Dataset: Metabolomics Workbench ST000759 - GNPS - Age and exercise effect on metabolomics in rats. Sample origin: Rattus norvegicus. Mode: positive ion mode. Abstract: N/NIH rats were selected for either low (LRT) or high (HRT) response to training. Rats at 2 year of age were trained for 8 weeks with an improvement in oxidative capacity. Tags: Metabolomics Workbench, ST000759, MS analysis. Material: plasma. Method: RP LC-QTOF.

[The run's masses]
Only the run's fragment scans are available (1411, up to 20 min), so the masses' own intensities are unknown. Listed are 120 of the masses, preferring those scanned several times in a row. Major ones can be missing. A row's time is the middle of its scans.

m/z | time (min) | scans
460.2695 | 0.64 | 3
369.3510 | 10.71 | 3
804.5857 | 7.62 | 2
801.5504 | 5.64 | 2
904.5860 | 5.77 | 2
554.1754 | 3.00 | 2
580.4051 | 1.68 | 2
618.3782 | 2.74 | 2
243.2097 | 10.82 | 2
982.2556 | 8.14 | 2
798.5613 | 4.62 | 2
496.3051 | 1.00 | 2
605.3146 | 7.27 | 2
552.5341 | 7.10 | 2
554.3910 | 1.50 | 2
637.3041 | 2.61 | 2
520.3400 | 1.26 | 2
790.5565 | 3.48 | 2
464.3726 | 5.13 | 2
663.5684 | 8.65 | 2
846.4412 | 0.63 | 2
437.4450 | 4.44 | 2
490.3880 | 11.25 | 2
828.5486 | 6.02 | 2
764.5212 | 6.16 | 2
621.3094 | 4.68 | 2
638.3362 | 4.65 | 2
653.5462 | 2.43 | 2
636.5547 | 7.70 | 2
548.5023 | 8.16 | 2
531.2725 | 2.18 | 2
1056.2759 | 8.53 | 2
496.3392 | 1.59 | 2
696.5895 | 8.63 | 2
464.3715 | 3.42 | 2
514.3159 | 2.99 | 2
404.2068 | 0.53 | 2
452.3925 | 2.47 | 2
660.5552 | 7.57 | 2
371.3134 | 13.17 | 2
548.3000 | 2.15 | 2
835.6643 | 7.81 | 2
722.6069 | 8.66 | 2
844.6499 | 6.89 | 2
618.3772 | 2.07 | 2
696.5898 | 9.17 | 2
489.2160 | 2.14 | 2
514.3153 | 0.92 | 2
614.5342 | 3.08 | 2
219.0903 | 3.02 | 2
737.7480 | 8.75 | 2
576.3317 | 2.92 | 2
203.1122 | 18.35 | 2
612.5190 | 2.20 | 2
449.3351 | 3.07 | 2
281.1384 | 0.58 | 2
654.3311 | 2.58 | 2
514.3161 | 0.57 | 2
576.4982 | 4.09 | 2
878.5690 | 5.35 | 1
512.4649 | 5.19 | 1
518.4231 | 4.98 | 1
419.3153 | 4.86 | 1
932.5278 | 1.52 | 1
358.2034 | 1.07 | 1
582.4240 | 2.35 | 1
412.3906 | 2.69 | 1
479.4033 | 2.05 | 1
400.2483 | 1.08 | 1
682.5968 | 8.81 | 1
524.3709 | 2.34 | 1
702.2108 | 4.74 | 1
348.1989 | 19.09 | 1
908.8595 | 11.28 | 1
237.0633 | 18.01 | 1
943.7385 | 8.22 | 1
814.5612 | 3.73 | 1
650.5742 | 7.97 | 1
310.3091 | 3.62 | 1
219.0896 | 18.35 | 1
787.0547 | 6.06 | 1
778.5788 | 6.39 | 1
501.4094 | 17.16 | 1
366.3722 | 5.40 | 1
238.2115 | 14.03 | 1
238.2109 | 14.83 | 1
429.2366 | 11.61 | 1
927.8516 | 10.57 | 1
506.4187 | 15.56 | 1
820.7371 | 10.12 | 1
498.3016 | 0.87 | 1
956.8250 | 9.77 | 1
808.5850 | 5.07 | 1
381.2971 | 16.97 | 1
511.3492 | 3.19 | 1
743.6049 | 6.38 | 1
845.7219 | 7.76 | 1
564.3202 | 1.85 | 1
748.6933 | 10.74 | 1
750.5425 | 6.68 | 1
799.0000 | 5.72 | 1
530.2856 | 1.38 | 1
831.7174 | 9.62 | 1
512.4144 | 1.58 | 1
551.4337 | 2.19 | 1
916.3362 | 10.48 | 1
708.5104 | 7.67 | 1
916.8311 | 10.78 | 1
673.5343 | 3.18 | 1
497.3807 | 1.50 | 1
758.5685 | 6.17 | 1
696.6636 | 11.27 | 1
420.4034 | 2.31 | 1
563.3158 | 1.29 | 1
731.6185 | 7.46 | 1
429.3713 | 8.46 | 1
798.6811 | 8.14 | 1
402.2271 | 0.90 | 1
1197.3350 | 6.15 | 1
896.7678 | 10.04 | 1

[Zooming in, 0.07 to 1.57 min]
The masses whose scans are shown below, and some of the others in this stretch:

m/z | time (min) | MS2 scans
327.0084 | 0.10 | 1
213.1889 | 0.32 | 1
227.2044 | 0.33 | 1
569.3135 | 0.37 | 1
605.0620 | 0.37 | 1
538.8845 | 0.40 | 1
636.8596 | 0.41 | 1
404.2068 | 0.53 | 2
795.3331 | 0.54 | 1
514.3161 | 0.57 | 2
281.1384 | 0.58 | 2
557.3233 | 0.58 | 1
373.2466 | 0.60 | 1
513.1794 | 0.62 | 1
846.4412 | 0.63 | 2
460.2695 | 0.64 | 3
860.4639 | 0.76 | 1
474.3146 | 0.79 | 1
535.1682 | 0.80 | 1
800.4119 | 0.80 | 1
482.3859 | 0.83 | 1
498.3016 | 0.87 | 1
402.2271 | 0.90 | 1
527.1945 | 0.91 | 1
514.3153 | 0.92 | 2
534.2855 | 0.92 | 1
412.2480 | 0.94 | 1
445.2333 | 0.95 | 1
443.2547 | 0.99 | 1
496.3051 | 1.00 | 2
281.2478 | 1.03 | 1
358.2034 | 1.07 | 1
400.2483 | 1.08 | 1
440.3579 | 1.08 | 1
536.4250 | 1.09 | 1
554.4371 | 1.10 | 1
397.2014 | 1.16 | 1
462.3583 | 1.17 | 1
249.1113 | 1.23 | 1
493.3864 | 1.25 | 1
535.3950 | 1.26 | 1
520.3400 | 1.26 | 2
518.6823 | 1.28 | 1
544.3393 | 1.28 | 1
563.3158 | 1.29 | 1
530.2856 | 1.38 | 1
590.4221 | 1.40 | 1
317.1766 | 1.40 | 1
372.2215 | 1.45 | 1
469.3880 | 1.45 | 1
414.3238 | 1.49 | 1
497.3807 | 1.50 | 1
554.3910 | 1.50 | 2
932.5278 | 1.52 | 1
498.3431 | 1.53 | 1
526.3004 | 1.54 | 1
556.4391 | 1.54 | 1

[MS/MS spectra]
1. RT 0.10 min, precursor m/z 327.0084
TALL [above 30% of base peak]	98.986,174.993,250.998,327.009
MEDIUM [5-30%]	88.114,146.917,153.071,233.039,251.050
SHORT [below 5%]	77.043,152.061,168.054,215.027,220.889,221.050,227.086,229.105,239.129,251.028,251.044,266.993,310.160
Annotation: Likely formula C9H18Cl3O4P ([M+H]+, ion C9H19Cl3O4P+).

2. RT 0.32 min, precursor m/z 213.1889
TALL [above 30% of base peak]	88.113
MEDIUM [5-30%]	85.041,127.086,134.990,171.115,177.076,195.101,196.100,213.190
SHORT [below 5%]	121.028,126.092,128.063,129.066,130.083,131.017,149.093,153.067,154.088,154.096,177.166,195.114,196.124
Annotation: No formula scored well. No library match.

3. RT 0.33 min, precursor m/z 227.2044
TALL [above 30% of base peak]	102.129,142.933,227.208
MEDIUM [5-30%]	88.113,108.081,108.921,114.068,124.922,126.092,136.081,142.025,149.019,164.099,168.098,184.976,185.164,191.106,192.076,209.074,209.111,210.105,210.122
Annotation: No formula scored well. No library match.

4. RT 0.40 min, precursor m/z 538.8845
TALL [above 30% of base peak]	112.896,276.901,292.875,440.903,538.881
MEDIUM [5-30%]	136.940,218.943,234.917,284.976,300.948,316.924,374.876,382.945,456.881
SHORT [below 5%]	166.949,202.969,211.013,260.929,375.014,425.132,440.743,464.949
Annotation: Reads as inorganic or metal-containing ion.

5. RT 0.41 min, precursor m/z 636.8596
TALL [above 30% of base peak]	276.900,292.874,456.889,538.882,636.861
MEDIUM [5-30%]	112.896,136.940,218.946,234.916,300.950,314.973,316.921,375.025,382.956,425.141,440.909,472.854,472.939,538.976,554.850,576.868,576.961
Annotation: Reads as inorganic or metal-containing ion.

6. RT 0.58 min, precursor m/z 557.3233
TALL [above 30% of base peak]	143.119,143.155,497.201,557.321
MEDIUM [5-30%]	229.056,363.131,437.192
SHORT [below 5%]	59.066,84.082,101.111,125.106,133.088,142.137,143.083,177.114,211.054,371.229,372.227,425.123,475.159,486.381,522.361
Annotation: By mass alone: 143.155 C8H19N2+, 143.119 C7H15N2O+. No formula scored well. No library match.

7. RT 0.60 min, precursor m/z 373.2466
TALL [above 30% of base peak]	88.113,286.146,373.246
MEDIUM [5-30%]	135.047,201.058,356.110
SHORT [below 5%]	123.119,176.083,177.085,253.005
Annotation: By mass alone: 88.113 C5H14N+. Candidate ion formulas, none certain: C22H33N2O3+, score 0.19. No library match.

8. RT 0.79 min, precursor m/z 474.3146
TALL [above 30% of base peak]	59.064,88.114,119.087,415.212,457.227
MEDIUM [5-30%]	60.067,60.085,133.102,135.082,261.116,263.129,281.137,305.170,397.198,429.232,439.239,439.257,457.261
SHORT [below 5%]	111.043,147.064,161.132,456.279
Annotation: By mass alone: 135.082 C9H11O+, 133.102 C10H13+, 119.087 C9H11+. No formula scored well. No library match.

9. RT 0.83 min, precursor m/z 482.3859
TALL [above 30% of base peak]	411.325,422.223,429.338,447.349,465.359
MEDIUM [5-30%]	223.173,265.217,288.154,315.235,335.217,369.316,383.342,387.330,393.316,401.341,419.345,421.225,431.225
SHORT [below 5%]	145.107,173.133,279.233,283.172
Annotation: Likely formula C28H48O5 ([M+NH4]+, ion C28H52NO5+).
Fragment ions: 173.133 = C13H17+; 265.217 = C17H29O2+; 279.233 = C18H31O2+; 369.316 = C26H41O+; 393.316 = C28H41O+; 401.341 = C27H45O2+; 411.325 = C28H43O2+; 429.338 = C28H45O3+ (2 H2O + NH3 lost); 447.349 = C28H47O4+ (H2O + NH3 lost); 465.359 = C28H49O5+ (NH3 lost)

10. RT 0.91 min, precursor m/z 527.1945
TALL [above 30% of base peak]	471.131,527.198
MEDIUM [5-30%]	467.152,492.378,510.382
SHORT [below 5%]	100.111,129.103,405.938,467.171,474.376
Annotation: Candidate ion formulas, none certain: C32H28N2NaO4+, score 0.46. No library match.

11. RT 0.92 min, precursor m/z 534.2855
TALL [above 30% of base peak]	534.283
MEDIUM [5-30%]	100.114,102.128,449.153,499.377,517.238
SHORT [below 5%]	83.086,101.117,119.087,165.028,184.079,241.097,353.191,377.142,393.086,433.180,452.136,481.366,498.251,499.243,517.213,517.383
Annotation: By mass alone: 102.128 C6H16N+, 83.086 C6H11+. No formula scored well. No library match.

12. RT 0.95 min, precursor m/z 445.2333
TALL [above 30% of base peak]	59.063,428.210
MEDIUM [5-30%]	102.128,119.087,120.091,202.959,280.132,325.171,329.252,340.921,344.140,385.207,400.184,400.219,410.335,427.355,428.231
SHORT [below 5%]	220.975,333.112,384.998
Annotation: Neutral losses: NH3 to 428.210. By mass alone: 102.128 C6H16N+. No formula scored well. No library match.

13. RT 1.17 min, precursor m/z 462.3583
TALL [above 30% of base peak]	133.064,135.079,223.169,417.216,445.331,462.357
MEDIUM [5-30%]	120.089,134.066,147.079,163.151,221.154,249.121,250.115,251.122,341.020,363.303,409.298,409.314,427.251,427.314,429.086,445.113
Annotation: Best ion formula, uncertain: C28H48NO4+.

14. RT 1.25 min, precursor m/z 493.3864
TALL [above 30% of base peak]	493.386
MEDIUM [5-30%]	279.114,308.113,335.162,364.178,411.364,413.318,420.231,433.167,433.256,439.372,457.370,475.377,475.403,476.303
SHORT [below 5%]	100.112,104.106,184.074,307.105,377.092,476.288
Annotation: Neutral losses: H2O to 475.377. By mass alone: 100.112 C6H14N+. No formula scored well. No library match.

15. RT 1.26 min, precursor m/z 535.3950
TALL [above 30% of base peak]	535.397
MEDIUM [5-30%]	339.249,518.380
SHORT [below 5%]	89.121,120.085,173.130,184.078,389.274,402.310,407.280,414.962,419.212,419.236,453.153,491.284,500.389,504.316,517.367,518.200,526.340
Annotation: Likely formula C30H56O6 ([M+Na]+, ion C30H56NaO6+). Another ion of the same compound would help confirm this.
Fragment ions: 339.249 = C18H36NaO4+ (C12H20O2 lost); 407.280 = C22H40NaO5+ (C8H16O lost); 535.397 = precursor

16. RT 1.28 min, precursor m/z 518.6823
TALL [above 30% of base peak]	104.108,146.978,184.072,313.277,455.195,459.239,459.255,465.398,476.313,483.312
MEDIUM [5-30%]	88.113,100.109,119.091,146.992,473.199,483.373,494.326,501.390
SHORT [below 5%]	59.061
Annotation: By mass alone: 104.108 C5H14NO+, 88.113 C5H14N+. Commonly read as 104.108 (choline), though other structures fit. No formula scored well. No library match.

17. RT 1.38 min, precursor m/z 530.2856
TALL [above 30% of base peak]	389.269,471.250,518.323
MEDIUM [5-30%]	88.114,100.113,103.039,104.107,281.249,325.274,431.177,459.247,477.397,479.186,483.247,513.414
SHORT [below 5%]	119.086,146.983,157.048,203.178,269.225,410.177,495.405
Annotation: Neutral losses: C2H8NO4P to 389.269. By mass alone: 104.107 C5H14NO+, 103.039 C4H7O3+, 100.113 C6H14N+. No formula scored well. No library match.

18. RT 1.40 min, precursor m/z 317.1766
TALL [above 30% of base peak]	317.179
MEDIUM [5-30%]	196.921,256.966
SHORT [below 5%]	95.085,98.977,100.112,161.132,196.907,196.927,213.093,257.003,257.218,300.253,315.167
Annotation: By mass alone: 161.132 C12H17+, 100.112 C6H14N+, 95.085 C7H11+. No formula scored well. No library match.

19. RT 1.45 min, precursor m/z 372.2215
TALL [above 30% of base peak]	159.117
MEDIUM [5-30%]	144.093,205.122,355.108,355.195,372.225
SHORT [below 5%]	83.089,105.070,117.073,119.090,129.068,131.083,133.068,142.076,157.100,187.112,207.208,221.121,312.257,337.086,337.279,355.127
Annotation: Neutral losses: NH3 to 355.195. By mass alone: 159.117 C12H15+. Candidate ion formulas, none certain: C19H34NO4S+, score 0.41. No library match.

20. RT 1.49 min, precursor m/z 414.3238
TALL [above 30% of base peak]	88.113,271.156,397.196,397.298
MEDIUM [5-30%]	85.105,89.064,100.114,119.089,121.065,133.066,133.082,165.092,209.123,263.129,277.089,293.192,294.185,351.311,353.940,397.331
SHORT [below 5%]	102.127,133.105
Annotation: Best ion formula, uncertain: C23H44NO5+. This scan alone may not settle the call.
Fragment ions: 121.065 = C8H9O+; 133.066 = C9H9O+; 165.092 = C10H13O2+; 271.156 = C14H23O5+ (C9H21N lost); 397.298 = C23H41O5+ (NH3 lost)

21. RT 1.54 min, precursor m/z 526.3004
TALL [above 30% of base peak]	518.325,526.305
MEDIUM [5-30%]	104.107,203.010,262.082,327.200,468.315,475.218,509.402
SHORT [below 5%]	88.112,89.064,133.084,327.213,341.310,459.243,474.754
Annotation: By mass alone: 104.107 C5H14NO+, 88.112 C5H14N+. No formula scored well. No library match.

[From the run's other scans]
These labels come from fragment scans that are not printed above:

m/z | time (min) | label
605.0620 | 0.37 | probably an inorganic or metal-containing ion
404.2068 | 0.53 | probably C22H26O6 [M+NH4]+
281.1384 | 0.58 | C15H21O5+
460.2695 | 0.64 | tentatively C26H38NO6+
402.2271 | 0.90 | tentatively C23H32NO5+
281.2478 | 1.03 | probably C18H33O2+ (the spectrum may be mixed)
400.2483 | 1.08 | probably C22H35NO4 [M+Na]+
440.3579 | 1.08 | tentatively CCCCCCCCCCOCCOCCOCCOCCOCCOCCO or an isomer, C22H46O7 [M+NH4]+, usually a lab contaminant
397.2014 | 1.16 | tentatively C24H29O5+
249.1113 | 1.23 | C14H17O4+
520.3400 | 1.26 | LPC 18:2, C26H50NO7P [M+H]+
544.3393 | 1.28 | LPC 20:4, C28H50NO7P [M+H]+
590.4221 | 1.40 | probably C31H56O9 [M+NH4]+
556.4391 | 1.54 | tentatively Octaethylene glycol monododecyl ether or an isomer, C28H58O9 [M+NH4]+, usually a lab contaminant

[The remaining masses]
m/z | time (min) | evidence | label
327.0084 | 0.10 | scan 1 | probably C9H18Cl3O4P [M+H]+
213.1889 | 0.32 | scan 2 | unknown
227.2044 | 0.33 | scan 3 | unknown
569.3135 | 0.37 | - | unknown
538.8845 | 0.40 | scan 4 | probably an inorganic or metal-containing ion
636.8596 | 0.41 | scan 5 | probably an inorganic or metal-containing ion
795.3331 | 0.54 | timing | probably [2M+Na]+ of the molecule that gives 404.2068 (C22H26O6)
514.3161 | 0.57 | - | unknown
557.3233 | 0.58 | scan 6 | unknown
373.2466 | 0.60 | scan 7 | unknown
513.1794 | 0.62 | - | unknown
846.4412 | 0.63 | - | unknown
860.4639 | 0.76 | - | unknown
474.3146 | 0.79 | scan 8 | unknown
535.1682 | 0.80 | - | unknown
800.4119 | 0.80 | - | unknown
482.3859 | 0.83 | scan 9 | probably C28H48O5 [M+NH4]+
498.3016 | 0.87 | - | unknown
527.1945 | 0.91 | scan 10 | unknown
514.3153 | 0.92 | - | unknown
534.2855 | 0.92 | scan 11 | unknown
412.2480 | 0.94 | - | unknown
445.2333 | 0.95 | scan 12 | unknown
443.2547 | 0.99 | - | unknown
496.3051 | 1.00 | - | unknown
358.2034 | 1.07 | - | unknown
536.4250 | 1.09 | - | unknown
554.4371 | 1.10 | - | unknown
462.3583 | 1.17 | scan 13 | tentatively C28H48NO4+
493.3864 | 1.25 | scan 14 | unknown
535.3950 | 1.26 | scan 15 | probably C30H56O6 [M+Na]+
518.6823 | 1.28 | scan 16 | unknown
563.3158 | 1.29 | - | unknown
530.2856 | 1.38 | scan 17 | unknown
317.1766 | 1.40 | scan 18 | unknown
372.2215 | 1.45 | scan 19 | unknown
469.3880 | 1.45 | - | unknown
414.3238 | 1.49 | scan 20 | tentatively C23H44NO5+
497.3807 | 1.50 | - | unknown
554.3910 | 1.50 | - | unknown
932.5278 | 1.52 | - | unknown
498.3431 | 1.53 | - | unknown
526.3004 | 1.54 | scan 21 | unknown

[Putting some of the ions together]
- At 0.53 min, 2 masses probably come from one molecule, C22H26O6: 404.2068 [M+NH4]+ and 795.3331 [2M+Na]+.